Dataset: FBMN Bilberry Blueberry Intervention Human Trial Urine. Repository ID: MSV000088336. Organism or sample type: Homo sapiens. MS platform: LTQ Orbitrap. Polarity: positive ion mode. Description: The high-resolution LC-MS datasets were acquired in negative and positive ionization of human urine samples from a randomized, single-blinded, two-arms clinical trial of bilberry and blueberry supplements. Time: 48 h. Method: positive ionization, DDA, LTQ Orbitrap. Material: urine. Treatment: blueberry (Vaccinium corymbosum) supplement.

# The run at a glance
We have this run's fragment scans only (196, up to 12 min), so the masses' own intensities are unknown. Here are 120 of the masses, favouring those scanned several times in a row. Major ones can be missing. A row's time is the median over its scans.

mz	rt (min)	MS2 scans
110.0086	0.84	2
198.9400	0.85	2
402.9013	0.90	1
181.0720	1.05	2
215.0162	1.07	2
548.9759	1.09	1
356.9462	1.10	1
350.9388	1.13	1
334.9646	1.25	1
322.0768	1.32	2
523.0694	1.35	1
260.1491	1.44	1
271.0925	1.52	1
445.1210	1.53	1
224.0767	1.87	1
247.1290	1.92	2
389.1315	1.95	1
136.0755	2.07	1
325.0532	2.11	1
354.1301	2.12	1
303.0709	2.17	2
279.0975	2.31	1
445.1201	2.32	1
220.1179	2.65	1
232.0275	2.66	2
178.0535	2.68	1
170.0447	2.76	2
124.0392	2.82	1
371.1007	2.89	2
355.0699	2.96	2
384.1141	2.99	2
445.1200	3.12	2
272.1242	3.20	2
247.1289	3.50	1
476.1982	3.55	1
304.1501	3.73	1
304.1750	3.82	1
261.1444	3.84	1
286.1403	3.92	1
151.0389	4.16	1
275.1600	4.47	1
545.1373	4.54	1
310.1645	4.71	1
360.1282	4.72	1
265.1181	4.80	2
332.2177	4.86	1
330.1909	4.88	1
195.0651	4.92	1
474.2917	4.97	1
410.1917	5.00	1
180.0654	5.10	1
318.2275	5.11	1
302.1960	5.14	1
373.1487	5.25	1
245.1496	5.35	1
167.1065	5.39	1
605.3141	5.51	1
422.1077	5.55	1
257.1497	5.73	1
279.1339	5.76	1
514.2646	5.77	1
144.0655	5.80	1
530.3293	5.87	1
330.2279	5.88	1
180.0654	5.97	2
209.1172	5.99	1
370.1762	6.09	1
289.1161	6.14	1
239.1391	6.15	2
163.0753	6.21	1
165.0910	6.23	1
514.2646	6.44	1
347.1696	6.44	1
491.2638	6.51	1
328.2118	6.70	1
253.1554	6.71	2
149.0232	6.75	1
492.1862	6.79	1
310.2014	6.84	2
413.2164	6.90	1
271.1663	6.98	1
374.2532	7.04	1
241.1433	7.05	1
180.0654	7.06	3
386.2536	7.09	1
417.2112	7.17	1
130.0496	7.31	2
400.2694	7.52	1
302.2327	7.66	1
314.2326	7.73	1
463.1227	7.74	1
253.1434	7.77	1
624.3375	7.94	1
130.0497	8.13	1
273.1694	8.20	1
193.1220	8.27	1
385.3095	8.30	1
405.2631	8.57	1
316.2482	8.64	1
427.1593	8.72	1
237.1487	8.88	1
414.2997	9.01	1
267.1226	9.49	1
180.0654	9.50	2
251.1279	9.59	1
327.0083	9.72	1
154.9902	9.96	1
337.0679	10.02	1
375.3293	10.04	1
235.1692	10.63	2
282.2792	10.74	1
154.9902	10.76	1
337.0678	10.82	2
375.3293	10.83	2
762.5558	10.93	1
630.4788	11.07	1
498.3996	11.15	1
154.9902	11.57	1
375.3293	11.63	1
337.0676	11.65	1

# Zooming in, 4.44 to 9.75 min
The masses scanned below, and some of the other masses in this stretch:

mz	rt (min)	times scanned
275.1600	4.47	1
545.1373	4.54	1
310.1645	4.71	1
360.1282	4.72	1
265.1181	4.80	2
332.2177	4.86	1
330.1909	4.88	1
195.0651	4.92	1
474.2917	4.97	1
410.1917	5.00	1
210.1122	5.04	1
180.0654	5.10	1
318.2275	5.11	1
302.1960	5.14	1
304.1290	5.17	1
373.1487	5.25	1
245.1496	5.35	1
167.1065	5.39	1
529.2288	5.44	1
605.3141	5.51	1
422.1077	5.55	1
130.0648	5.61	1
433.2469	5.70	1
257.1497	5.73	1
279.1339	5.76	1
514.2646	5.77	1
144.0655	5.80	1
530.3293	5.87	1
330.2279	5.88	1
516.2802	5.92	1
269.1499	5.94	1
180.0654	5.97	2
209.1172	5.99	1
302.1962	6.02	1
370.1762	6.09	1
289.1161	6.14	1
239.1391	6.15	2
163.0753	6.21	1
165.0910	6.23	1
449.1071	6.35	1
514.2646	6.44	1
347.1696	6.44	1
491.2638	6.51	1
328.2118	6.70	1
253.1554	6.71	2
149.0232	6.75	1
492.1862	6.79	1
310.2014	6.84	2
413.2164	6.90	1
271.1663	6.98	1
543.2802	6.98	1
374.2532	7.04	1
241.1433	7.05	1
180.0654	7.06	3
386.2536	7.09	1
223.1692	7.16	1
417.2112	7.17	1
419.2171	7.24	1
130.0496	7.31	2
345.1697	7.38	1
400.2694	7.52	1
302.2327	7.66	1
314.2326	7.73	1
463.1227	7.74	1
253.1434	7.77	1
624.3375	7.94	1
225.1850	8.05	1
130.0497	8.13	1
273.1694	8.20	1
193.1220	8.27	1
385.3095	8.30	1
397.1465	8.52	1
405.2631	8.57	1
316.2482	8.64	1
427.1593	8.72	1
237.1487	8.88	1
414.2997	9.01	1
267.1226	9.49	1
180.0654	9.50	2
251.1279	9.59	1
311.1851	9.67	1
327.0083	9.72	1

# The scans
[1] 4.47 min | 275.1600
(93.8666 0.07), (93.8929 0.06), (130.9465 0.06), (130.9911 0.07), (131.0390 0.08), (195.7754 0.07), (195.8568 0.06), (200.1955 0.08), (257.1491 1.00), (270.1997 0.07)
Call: C12H23N2O5+; most likely C12H22N2O5 as [M+H]+. No structure assigned. Confidence 0.79.
Annotated peaks:
  257.1491 = C12H21N2O4+ (H2O lost)

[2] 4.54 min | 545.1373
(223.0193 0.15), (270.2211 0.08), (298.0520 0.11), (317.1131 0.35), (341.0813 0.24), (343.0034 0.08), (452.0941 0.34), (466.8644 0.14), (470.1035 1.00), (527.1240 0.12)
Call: C21H29N4O9S2+; most likely C21H28N4O9S2 as [M+H]+. No structure assigned. Confidence 0.83. Likely class: Carboxylic acids and derivatives.
Annotated peaks:
  270.2211 = C19H28N+
  343.0034 = C12H11N2O6S2+
  452.0941 = C19H22N3O6S2+ (C2H7NO3 lost)
  470.1035 = C19H24N3O7S2+ (C2H5NO2 lost)
  527.1240 = C21H27N4O8S2+ (H2O lost)
Candidates for C21H28N4O9S2 [M+H]+, with the chance of each:
  NC(CSSCC(NC(=O)CCC(NC(=O)Cc1ccccc1)C(=O)O)C(=O)NCC(=O)O)C(=O)O (in silico) 0.17
  something else 0.83

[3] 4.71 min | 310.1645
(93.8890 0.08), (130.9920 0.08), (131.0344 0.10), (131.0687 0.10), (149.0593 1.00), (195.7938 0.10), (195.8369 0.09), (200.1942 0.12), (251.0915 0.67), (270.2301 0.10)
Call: Best ion formula, uncertain: C16H24NO5+. Confidence 0.87.
Annotated peaks:
  149.0593 = C9H9O2+ (C7H15NO3 lost)
  251.0915 = C13H15O5+ (C3H9N lost)

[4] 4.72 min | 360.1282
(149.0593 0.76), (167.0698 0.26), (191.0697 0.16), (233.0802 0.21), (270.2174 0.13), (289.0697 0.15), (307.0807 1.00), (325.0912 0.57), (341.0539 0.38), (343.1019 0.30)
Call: C15H22NO9+; most likely C15H18O9 as [M+NH4]+. No structure assigned. Confidence 0.94. Likely class: Organooxygen compounds.
Annotated peaks:
  149.0593 = C9H9O2+
  167.0698 = C9H11O3+ (C6H11NO6 lost)
  191.0697 = C11H11O3+ (C4H11NO6 lost)
  233.0802 = C13H13O4+
  289.0697 = C15H13O6+
  307.0807 = C15H15O7+ (2 H2O + NH3 lost)
  325.0912 = C15H17O8+ (H2O + NH3 lost)
  343.1019 = C15H19O9+ (NH3 lost)

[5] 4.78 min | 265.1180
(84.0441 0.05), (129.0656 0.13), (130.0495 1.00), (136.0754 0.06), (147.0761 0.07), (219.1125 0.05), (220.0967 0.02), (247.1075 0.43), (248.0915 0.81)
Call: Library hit: Phenylacetylglutamine; C13H16N2O4; [M+H]+; NC(=O)CCC(NC(=O)Cc1ccccc1)C(=O)O. Regioisomers cannot be ruled out by MS2. Class: Organic acids and derivatives / Carboxylic acids and derivatives.
Annotated peaks:
  84.0441 = C4H6NO+ (C9H11NO3 lost)
  129.0656 = C5H9N2O2+ (C8H8O2 lost)
  130.0495 = C5H8NO3+ from *C(CCC(N)=O)C(=O)O
  136.0754 = C8H10NO+ from *NC(=O)Cc1ccccc1
  147.0761 = C5H11N2O3+ from *NC(CCC(N)=O)C(=O)O
  247.1075 = C13H15N2O3+ (H2O lost)
  248.0915 = C13H14NO4+ (NH3 lost)

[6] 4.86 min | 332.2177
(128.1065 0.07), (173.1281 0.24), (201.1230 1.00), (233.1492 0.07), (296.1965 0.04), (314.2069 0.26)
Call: C15H30N3O5+; most likely C15H29N3O5 as [M+H]+. No structure assigned. Confidence 0.99.
Annotated peaks:
  128.1065 = C7H14NO+
  173.1281 = C8H17N2O2+ (C7H13NO3 lost)
  201.1230 = C9H17N2O3+ (C6H13NO2 lost)
  233.1492 = C10H21N2O4+ (C5H9NO lost)
  296.1965 = C15H26N3O3+ (2 H2O lost)
  314.2069 = C15H28N3O4+ (H2O lost)

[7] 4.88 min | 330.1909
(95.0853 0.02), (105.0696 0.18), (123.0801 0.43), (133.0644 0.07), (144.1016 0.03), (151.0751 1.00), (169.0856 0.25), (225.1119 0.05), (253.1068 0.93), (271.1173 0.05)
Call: Ion formula C16H28NO6+; adduct and structure open. Confidence 1.00. Likely class: Fatty Acyls.
Annotated peaks:
  105.0696 = C8H9+
  123.0801 = C8H11O+
  133.0644 = C9H9O+
  151.0751 = C9H11O2+ (C7H17NO4 lost)
  169.0856 = C9H13O3+ (C7H15NO3 lost)
  225.1119 = C12H17O4+ (C4H11NO2 lost)
  253.1068 = C13H17O5+
  271.1173 = C13H19O6+ (C3H9N lost)

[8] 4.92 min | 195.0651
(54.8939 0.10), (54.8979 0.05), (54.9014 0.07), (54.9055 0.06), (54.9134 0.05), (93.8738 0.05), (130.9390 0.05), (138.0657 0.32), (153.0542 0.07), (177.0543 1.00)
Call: C10H11O4+; most likely C10H10O4 as [M+H]+. No structure assigned. Confidence 0.76.
Annotated peaks:
  153.0542 = C8H9O3+ (C2H2O lost)
  177.0543 = C10H9O3+ (H2O lost)

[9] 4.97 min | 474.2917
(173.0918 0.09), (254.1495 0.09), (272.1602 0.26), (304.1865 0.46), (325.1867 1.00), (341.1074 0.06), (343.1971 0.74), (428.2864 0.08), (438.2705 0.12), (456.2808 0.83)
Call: C21H40N5O7+; most likely C21H39N5O7 as [M+H]+. No structure assigned. Confidence 0.95.
Annotated peaks:
  173.0918 = C7H13N2O3+
  254.1495 = C12H20N3O3+
  272.1602 = C12H22N3O4+
  304.1865 = C13H26N3O5+ (C8H14N2O2 lost)
  325.1867 = C15H25N4O4+ (C6H15NO3 lost)
  343.1971 = C15H27N4O5+ (C6H13NO2 lost)
  428.2864 = C20H38N5O5+ (CH2O2 lost)
  438.2705 = C21H36N5O5+ (2 H2O lost)
  456.2808 = C21H38N5O6+ (H2O lost)

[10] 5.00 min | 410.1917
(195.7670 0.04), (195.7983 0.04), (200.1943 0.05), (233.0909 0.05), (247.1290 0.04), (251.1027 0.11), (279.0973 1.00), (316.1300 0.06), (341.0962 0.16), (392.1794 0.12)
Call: Best ion formula, uncertain: C19H28N3O7+. Confidence 0.81.
Annotated peaks:
  233.0909 = C12H13N2O3+ (C7H15NO4 lost)
  251.1027 = C12H15N2O4+ (C7H13NO3 lost)
  279.0973 = C13H15N2O5+ (C6H13NO2 lost)
  392.1794 = C19H26N3O6+ (H2O lost)
Candidates for C19H27N3O7 [M+H]+, with the chance of each:
  Tyr-Asp-Leu, CC(C)CC(NC(=O)C(CC(=O)O)NC(=O)C(N)Cc1ccc(O)cc1)C(=O)O 0.18
  Tyr-Asp-Ile, CCC(C)C(NC(=O)C(CC(=O)O)NC(=O)C(N)Cc1ccc(O)cc1)C(=O)O 0.16
  Asp-Tyr-Ile, CCC(C)C(NC(=O)C(Cc1ccc(O)cc1)NC(=O)C(N)CC(=O)O)C(=O)O 0.05
  something else 0.61

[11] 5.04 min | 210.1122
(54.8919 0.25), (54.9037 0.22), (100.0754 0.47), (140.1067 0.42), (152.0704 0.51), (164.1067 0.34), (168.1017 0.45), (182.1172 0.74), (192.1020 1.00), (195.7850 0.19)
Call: C11H16NO3+; most likely C11H15NO3 as [M+H]+. No structure assigned. Confidence 0.74.
Annotated peaks:
  100.0754 = C5H10NO+ (C6H6O2 lost)
  140.1067 = C8H14NO+ (C3H2O2 lost)
  152.0704 = C8H10NO2+ (C3H6O lost)
  164.1067 = C10H14NO+ (CH2O2 lost)
  168.1017 = C9H14NO2+ (C2H2O lost)
  182.1172 = C10H16NO2+ (CO lost)
  192.1020 = C11H14NO2+ (H2O lost)

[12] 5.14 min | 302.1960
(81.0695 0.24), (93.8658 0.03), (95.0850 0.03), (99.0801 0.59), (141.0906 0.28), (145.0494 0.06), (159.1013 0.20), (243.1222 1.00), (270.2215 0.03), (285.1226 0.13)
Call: Ion formula C15H28NO5+; adduct and structure open. Confidence 1.00.
Annotated peaks:
  81.0695 = C6H9+
  99.0801 = C6H11O+
  141.0906 = C8H13O2+ (C7H15NO3 lost)
  145.0494 = C6H9O4+ (C9H19NO lost)
  159.1013 = C8H15O3+ (C7H13NO2 lost)
  243.1222 = C12H19O5+ (C3H9N lost)

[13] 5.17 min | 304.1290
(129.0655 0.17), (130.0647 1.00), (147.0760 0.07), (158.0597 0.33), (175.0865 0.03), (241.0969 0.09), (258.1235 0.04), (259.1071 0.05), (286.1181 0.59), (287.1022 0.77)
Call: C15H18N3O4+; most likely C15H17N3O4 as [M+H]+. No structure assigned. Confidence 0.99. Likely class: Carboxylic acids and derivatives.
Annotated peaks:
  129.0655 = C5H9N2O2+ (C10H9NO2 lost)
  130.0647 = C9H8N+ (C6H10N2O4 lost)
  147.0760 = C5H11N2O3+ (C10H7NO lost)
  158.0597 = C10H8NO+ (C5H10N2O3 lost)
  241.0969 = C14H13N2O2+ (CH5NO2 lost)
  258.1235 = C14H16N3O2+ (CH2O2 lost)
  259.1071 = C14H15N2O3+ (CH3NO lost)
  286.1181 = C15H16N3O3+ (H2O lost)
  287.1022 = C15H15N2O4+ (NH3 lost)
Candidates for C15H17N3O4 [M+H]+, with the chance of each:
  indol-3-ylacetylglutamine, NC(=O)CCC(NC(=O)Cc1c[nH]c2ccccc12)C(=O)O 0.38
  NC(=O)CCC(NC(=O)Cc1cc2ccccc2[nH]1)C(=O)O 0.04
  something else 0.58

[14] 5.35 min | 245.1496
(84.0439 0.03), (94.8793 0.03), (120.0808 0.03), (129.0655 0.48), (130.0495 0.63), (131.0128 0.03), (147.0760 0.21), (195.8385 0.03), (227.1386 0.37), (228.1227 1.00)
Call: C11H21N2O4+; most likely C11H20N2O4 as [M+H]+. No structure assigned. Confidence 0.98. Likely class: Carboxylic acids and derivatives.
Annotated peaks:
  129.0655 = C5H9N2O2+ (C6H12O2 lost)
  130.0495 = C5H8NO3+ (C6H13NO lost)
  147.0760 = C5H11N2O3+ (C6H10O lost)
  227.1386 = C11H19N2O3+ (H2O lost)
  228.1227 = C11H18NO4+ (NH3 lost)
Candidates for C11H20N2O4 [M+H]+, with the chance of each:
  isocaproylglutamine, CC(C)CCC(=O)NC(CCC(N)=O)C(=O)O 0.08
  hexanoylglutamine, CCCCCC(=O)NC(CCC(N)=O)C(=O)O 0.07
  something else 0.85

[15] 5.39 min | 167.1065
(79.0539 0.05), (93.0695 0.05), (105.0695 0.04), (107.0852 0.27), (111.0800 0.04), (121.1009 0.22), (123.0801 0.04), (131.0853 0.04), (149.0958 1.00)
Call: Ion formula C10H15O2+; adduct and structure open. Confidence 1.00.
Annotated peaks:
  79.0539 = C6H7+ (C4H8O2 lost)
  93.0695 = C7H9+ (C3H6O2 lost)
  107.0852 = C8H11+ (C2H4O2 lost)
  121.1009 = C9H13+ (CH2O2 lost)
  123.0801 = C8H11O+ (C2H4O lost)
  149.0958 = C10H13O+ (H2O lost)

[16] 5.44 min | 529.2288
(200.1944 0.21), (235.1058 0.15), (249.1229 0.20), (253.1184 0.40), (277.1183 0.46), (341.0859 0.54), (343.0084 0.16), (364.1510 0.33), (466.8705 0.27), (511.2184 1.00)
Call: Best ion formula, uncertain: C26H33N4O8+. Confidence 0.82.
Annotated peaks:
  249.1229 = C13H17N2O3+
  253.1184 = C12H17N2O4+
  277.1183 = C14H17N2O4+
  511.2184 = C26H31N4O7+ (H2O lost)

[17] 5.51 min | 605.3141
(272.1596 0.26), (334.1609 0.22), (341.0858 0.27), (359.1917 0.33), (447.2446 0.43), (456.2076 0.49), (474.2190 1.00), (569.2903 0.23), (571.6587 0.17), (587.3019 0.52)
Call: Mass differences fit H2O to 587.3019.

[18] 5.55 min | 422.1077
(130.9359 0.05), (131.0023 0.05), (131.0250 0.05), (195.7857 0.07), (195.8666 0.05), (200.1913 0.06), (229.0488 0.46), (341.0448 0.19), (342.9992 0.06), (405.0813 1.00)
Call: Best ion formula, uncertain: C19H20NO10+. Confidence 0.57.
Annotated peaks:
  229.0488 = C13H9O4+ (C6H11NO6 lost)
  405.0813 = C19H17O10+ (NH3 lost)

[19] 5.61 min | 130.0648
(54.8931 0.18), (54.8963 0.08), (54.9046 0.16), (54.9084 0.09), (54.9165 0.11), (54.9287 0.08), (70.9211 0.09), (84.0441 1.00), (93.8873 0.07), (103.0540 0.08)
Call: Best ion formula, uncertain: C9H8N+. Possibly formed in the source. Some main peaks are unassigned, so the spectrum may be mixed.

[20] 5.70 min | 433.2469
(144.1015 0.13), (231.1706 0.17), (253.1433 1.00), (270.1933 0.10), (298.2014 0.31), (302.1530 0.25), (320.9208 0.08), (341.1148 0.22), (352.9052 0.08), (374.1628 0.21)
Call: Not annotated.

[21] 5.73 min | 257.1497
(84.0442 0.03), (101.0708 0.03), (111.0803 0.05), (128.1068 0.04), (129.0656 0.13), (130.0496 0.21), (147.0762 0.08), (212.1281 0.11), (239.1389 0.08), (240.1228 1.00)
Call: C12H21N2O4+; most likely C12H20N2O4 as [M+H]+. No structure assigned. Confidence 0.94. Likely class: Carboxylic acids and derivatives.
Annotated peaks:
  111.0803 = C7H11O+ (C5H10N2O3 lost)
  128.1068 = C7H14NO+ (C5H7NO3 lost)
  129.0656 = C5H9N2O2+ (C7H12O2 lost)
  130.0496 = C5H8NO3+ (C7H13NO lost)
  147.0762 = C5H11N2O3+ (C7H10O lost)
  212.1281 = C11H18NO3+ (CH3NO lost)
  239.1389 = C12H19N2O3+ (H2O lost)
  240.1228 = C12H18NO4+ (NH3 lost)

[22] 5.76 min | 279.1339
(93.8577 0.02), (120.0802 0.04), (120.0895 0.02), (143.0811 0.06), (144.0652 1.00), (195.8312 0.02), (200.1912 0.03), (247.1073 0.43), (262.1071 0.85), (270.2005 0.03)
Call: C14H19N2O4+; most likely C14H18N2O4 as [M+H]+. No structure assigned. Confidence 0.97. Likely class: Carboxylic acids and derivatives.
Annotated peaks:
  143.0811 = C6H11N2O2+ (C8H8O2 lost)
  144.0652 = C6H10NO3+ (C8H9NO lost)
  247.1073 = C13H15N2O3+ (CH4O lost)
  262.1071 = C14H16NO4+ (NH3 lost)
Candidates for C14H18N2O4 [M+H]+, with the chance of each:
  COC(=O)C(CCC(N)=O)NC(=O)Cc1ccccc1 (in silico) 0.23
  something else 0.77

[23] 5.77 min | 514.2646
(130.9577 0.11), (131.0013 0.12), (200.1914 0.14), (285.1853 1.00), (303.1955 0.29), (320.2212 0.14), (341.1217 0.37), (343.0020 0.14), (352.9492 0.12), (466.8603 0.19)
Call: C25H40NO10+; most likely C25H36O10 as [M+NH4]+. No structure assigned. Confidence 0.73.
Annotated peaks:
  285.1853 = C19H25O2+
  303.1955 = C19H27O3+
  320.2212 = C19H30NO3+ (C6H10O7 lost)
  341.1217 = C16H21O8+ (C9H19NO2 lost)

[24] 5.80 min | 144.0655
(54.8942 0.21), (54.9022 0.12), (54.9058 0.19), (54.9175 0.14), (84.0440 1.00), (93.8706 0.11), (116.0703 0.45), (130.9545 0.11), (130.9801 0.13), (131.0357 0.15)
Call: [M+H]+ of C6H9NO3; a weak lead is Methyl L-pyroglutamate, COC(=O)C1CCC(O)=N1 or something close to it. Confidence 0.57. Likely class: Carboxylic acids and derivatives.
Annotated peaks:
  84.0440 = C4H6NO+ (C2H4O2 lost)
  116.0703 = C5H10NO2+ (CO lost)
Candidates for C6H9NO3 [M+H]+, with the chance of each:
  Methyl L-pyroglutamate, COC(=O)C1CCC(O)=N1 0.43
  something else 0.57

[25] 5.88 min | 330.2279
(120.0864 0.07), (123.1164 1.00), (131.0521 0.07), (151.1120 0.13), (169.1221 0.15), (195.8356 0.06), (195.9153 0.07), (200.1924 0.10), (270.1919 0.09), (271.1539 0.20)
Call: Ion formula C17H32NO5+; adduct and structure open. This scan alone may not settle the call. Confidence 0.96.
Annotated peaks:
  123.1164 = C9H15+
  151.1120 = C10H15O+ (C7H17NO4 lost)
  169.1221 = C10H17O2+ (C7H15NO3 lost)
  271.1539 = C14H23O5+ (C3H9N lost)

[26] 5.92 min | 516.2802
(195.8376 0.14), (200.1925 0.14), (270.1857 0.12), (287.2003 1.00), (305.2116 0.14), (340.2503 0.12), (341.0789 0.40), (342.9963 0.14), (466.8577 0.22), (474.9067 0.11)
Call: Best ion formula, uncertain: C25H42NO10+. Some main peaks are unassigned, so the spectrum may be mixed.

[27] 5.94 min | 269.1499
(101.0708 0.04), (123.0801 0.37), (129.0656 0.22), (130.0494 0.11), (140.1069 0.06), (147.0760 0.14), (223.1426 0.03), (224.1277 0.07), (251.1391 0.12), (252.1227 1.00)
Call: Best ion formula, uncertain: C13H21N2O4+. Confidence 0.77.
Annotated peaks:
  123.0801 = C8H11O+ (C5H10N2O3 lost)
  129.0656 = C5H9N2O2+ (C8H12O2 lost)
  130.0494 = C5H8NO3+ (C8H13NO lost)
  140.1069 = C8H14NO+ (C5H7NO3 lost)
  147.0760 = C5H11N2O3+ (C8H10O lost)
  224.1277 = C12H18NO3+ (CH3NO lost)
  251.1391 = C13H19N2O3+ (H2O lost)
  252.1227 = C13H18NO4+ (NH3 lost)

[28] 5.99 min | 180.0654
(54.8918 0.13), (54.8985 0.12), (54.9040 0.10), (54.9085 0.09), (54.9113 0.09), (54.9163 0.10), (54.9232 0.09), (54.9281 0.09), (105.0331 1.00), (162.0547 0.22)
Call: [M+H]+ of C9H9NO3; probably Hippuric acid, O=C(O)CNC(=O)c1ccccc1 or a near isomer. Confidence 0.71. Likely class: Benzene and substituted derivatives.
Annotated peaks:
  105.0331 = C7H5O+ (C2H5NO2 lost)
  162.0547 = C9H8NO2+ (H2O lost)
Candidates for C9H9NO3 [M+H]+, with the chance of each:
  Hippuric acid, O=C(O)CNC(=O)c1ccccc1 0.35
  something else 0.65

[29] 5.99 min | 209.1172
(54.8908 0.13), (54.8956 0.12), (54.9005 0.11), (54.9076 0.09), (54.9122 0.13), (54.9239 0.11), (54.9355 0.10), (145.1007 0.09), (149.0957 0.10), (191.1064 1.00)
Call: Ion formula C12H17O3+; adduct and structure open. Confidence 1.00.
Annotated peaks:
  145.1007 = C11H13+ (CH2O2 + H2O lost)
  149.0957 = C10H13O+ (C2H4O2 lost)
  191.1064 = C12H15O2+ (H2O lost)

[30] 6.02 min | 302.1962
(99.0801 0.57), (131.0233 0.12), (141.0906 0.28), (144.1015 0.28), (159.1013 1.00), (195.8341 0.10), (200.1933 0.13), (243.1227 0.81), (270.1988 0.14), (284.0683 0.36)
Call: Tentatively the lipid CAR 8:1;O (C15H27NO5, [M+H]+). Confidence 0.57.
Annotated peaks:
  99.0801 = C6H11O+
  141.0906 = C8H13O2+ (C7H15NO3 lost)
  144.1015 = C7H14NO2+ (C8H14O3 lost)
  159.1013 = C8H15O3+ (C7H13NO2 lost)
  243.1227 = C12H19O5+ (C3H9N lost)

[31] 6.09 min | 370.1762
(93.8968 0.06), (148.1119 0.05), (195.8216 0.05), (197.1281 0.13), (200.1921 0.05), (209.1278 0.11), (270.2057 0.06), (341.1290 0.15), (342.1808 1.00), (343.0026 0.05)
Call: Best ion formula, uncertain: C20H24N3O4+. Confidence 0.62.
Annotated peaks:
  148.1119 = C10H14N+
  197.1281 = C10H17N2O2+ (C10H7NO2 lost)
  209.1278 = C11H17N2O2+ (C9H7NO2 lost)
  342.1808 = C19H24N3O3+ (CO lost)

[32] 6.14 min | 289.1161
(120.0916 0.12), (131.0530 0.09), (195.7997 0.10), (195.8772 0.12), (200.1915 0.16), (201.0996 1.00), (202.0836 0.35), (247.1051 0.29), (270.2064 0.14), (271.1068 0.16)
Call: Best ion formula, uncertain: C13H18N2NaO4+. This scan alone may not settle the call. Confidence 0.75.
Annotated peaks:
  201.0996 = C10H14N2NaO+ (C3H4O3 lost)
  202.0836 = C10H13NNaO2+ (C3H5NO2 lost)
  247.1051 = C11H16N2NaO3+ (C2H2O lost)

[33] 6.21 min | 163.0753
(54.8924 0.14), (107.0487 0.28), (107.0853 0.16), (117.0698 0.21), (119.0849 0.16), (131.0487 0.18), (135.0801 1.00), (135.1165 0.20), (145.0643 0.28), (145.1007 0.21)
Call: Ion formula C10H11O2+; adduct and structure open. Confidence 0.99.
Annotated peaks:
  107.0487 = C7H7O+ (C3H4O lost)
  107.0853 = C8H11+ (C2O2 lost)
  117.0698 = C9H9+ (CH2O2 lost)
  119.0849 = C9H11+ (CO2 lost)
  131.0487 = C9H7O+ (CH4O lost)
  135.0801 = C9H11O+ (CO lost)
  145.0643 = C10H9O+ (H2O lost)

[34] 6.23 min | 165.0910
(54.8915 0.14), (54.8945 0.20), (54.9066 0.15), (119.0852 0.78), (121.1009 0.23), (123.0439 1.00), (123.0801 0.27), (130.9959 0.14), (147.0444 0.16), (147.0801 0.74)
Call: C10H13O2+; most likely C10H12O2 as [M+H]+. No structure assigned. Confidence 0.71.
Annotated peaks:
  119.0852 = C9H11+ (CH2O2 lost)
  121.1009 = C9H13+ (CO2 lost)
  123.0439 = C7H7O2+ (C3H6 lost)
  123.0801 = C8H11O+ (C2H2O lost)
  147.0801 = C10H11O+ (H2O lost)

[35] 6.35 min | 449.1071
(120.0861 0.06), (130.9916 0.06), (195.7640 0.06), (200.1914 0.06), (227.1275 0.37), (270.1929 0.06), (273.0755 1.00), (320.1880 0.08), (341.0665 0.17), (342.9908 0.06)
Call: Ion formula C21H21O11+; adduct and structure open. Confidence 0.96.
Annotated peaks:
  273.0755 = C15H13O5+ (C6H8O6 lost)

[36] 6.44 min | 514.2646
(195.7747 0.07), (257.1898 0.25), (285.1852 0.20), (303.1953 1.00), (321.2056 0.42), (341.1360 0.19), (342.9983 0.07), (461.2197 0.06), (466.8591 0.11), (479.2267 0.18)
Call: C25H40NO10+; most likely C25H36O10 as [M+NH4]+. No structure assigned. Confidence 0.77.
Annotated peaks:
  257.1898 = C18H25O+
  285.1852 = C19H25O2+
  303.1953 = C19H27O3+
  321.2056 = C19H29O4+ (C6H11NO6 lost)
  479.2267 = C25H35O9+ (H2O + NH3 lost)

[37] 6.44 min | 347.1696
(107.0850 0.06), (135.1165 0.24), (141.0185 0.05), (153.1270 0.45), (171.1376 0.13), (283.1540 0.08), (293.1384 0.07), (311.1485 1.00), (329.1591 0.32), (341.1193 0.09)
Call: Formula C16H26O8 ([M+H]+), rings plus double bonds: 4. No structure assigned.
Annotated peaks:
  107.0850 = C8H11+
  135.1165 = C10H15+
  141.0185 = C6H5O4+
  153.1270 = C10H17O+ (C6H10O7 lost)
  171.1376 = C10H19O2+ (C6H8O6 lost)
  283.1540 = C15H23O5+ (CH2O2 + H2O lost)
  293.1384 = C16H21O5+ (3 H2O lost)
  311.1485 = C16H23O6+ (2 H2O lost)
  329.1591 = C16H25O7+ (H2O lost)

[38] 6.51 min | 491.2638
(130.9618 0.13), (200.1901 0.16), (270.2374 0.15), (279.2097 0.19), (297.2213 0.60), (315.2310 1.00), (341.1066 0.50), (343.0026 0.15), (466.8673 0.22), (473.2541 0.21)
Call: Best ion formula, uncertain: C27H39O8+.

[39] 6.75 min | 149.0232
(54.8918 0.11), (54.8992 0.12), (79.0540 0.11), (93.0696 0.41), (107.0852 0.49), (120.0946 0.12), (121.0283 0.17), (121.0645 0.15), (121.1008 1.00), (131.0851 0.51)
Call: Best ion formula, uncertain: C8H5O3+. This scan alone may not settle the call. Some main peaks are unassigned, so the spectrum may be mixed.

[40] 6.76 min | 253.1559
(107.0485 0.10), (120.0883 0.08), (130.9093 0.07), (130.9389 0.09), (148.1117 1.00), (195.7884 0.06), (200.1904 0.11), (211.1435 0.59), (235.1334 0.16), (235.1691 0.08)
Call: No confident match or formula.

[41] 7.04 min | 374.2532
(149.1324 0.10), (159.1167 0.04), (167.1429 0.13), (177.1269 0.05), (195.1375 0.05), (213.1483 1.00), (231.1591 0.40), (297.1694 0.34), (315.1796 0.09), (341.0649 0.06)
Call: Ion formula C19H36NO6+; adduct and structure open. Confidence 1.00.
Annotated peaks:
  149.1324 = C11H17+
  159.1167 = C12H15+
  167.1429 = C11H19O+
  177.1269 = C12H17O+
  195.1375 = C12H19O2+ (C7H17NO4 lost)
  213.1483 = C12H21O3+ (C7H15NO3 lost)
  231.1591 = C12H23O4+ (C7H13NO2 lost)
  297.1694 = C16H25O5+
  315.1796 = C16H27O6+ (C3H9N lost)

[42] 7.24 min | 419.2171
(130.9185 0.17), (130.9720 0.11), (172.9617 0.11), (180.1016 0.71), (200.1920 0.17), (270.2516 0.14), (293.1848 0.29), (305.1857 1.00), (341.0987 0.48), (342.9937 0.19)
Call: Best ion formula, uncertain: C22H31N2O6+. Confidence 0.81.
Annotated peaks:
  180.1016 = C10H14NO2+
  293.1848 = C16H25N2O3+ (C6H6O3 lost)
  305.1857 = C17H25N2O3+ (C5H6O3 lost)

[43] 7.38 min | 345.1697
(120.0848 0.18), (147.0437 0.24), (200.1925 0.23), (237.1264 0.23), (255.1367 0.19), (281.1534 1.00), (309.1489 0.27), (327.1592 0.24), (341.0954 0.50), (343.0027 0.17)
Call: C20H25O5+; most likely C20H24O5 as [M+H]+. No structure assigned. Confidence 0.78.
Annotated peaks:
  147.0437 = C9H7O2+ (C11H18O3 lost)
  237.1264 = C17H17O+ (C3H8O4 lost)
  255.1367 = C17H19O2+ (C3H6O3 lost)
  281.1534 = C19H21O2+ (CH2O2 + H2O lost)
  309.1489 = C20H21O3+ (2 H2O lost)
  327.1592 = C20H23O4+ (H2O lost)
Candidates for C20H24O5 [M+H]+, with the chance of each:
  C=C1C(=O)C23CC1CCC2C12COC3(O)C(O)C1C(C)(C)C=CC2=O 0.29
  something else 0.71

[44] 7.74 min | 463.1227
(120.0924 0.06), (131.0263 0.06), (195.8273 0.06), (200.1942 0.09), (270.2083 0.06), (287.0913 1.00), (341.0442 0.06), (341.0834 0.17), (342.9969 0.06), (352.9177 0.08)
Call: Ion formula C22H23O11+; adduct and structure open. Confidence 0.92.
Annotated peaks:
  287.0913 = C16H15O5+ (C6H8O6 lost)

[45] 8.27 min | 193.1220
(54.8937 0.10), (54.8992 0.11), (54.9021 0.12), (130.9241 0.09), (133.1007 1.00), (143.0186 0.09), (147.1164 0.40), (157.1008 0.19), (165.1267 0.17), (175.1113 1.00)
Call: Ion formula C12H17O2+; adduct and structure open. Confidence 0.99.
Annotated peaks:
  133.1007 = C10H13+ (C2H4O2 lost)
  147.1164 = C11H15+ (CH2O2 lost)
  157.1008 = C12H13+ (2 H2O lost)
  165.1267 = C11H17O+ (CO lost)
  175.1113 = C12H15O+ (H2O lost)
Candidates for C12H16O2 [M+H]+, with the chance of each:
  5,8a-dimethyl-3,4,7,8-tetrahydro-2H-naphthalene-1,6-dione, CC1=C2CCCC(=O)C2(C)CCC1=O 0.09
  6-hydroxy-4a,5-dimethyl-3,4,5,6-tetrahydronaphthalen-2-one, CC1C(O)C=CC2=CC(=O)CCC21C 0.06
  something else 0.85

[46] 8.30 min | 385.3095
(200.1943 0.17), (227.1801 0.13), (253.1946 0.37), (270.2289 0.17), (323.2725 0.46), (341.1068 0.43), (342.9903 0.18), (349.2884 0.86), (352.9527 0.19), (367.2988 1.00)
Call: Ion formula C26H41O2+; adduct and structure open. Confidence 0.96.
Annotated peaks:
  253.1946 = C19H25+ (C7H16O2 lost)
  323.2725 = C24H35+ (C2H6O2 lost)
  349.2884 = C26H37+ (2 H2O lost)
  367.2988 = C26H39O+ (H2O lost)

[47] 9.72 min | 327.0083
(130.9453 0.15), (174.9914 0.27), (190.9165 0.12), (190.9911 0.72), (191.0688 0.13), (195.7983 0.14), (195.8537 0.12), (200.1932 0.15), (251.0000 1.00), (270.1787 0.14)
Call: Best ion formula, uncertain: C9H19Cl3O4P+.

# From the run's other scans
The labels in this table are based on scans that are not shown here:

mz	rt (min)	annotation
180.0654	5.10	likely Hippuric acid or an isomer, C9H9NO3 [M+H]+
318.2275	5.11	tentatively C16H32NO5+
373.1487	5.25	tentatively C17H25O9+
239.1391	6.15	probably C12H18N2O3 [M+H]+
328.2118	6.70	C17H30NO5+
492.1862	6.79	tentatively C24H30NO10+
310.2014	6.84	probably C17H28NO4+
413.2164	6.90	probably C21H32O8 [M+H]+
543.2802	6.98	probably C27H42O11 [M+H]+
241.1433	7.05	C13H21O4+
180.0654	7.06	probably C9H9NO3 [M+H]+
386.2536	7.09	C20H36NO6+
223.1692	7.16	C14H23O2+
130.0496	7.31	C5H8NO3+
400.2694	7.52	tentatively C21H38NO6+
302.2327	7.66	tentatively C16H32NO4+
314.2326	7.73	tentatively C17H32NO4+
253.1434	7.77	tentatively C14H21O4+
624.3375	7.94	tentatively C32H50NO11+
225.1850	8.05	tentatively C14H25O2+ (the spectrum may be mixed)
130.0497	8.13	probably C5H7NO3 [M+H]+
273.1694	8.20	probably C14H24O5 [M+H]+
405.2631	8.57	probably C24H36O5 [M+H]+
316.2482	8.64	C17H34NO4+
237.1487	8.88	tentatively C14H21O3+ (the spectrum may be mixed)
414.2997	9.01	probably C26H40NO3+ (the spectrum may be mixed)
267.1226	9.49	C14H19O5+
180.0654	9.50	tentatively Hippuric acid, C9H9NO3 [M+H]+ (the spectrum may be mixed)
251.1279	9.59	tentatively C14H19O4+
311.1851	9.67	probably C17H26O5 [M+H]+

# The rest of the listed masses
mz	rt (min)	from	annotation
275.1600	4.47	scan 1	probably C12H22N2O5 [M+H]+
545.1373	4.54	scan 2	probably C21H28N4O9S2 [M+H]+
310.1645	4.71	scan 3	tentatively C16H24NO5+
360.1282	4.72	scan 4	probably C15H18O9 [M+NH4]+
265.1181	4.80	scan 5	putatively Phenylacetylglutamine, C13H16N2O4 [M+H]+
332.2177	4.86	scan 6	probably C15H29N3O5 [M+H]+
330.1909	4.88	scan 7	C16H28NO6+
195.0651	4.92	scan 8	probably C10H10O4 [M+H]+
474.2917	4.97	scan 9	probably C21H39N5O7 [M+H]+
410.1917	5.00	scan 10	tentatively C19H28N3O7+
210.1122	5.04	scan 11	probably C11H15NO3 [M+H]+
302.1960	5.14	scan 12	C15H28NO5+
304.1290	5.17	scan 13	probably C15H17N3O4 [M+H]+
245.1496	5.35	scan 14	probably C11H20N2O4 [M+H]+
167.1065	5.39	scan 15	C10H15O2+
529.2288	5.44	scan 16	tentatively C26H33N4O8+
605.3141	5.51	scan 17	unknown
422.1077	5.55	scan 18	tentatively C19H20NO10+
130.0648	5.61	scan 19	tentatively C9H8N+ (the spectrum may be mixed)
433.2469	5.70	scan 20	unknown
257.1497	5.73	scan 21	probably C12H20N2O4 [M+H]+
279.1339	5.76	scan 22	probably C14H18N2O4 [M+H]+
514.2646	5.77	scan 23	probably C25H36O10 [M+NH4]+
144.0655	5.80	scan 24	tentatively Methyl L-pyroglutamate or an isomer, C6H9NO3 [M+H]+
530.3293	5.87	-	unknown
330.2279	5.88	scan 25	probably C17H32NO5+
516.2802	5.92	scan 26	tentatively C25H42NO10+ (the spectrum may be mixed)
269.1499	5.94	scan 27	tentatively C13H21N2O4+
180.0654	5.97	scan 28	likely Hippuric acid or an isomer, C9H9NO3 [M+H]+
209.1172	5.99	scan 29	C12H17O3+
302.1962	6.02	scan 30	tentatively CAR 8:1;O, C15H27NO5 [M+H]+
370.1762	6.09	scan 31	tentatively C20H24N3O4+
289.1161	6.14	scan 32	tentatively C13H18N2NaO4+
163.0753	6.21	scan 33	C10H11O2+
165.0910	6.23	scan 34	probably C10H12O2 [M+H]+
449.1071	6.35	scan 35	C21H21O11+
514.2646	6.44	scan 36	probably C25H36O10 [M+NH4]+
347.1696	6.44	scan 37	probably C16H26O8 [M+H]+
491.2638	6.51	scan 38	tentatively C27H39O8+
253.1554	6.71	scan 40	unknown
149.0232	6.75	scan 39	tentatively C8H5O3+ (the spectrum may be mixed)
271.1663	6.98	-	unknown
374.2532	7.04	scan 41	C19H36NO6+
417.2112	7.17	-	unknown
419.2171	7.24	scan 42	tentatively C22H31N2O6+
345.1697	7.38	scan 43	probably C20H24O5 [M+H]+
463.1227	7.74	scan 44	C22H23O11+
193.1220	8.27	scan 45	C12H17O2+
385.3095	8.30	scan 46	C26H41O2+
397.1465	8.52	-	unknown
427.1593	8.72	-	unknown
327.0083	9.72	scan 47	tentatively C9H19Cl3O4P+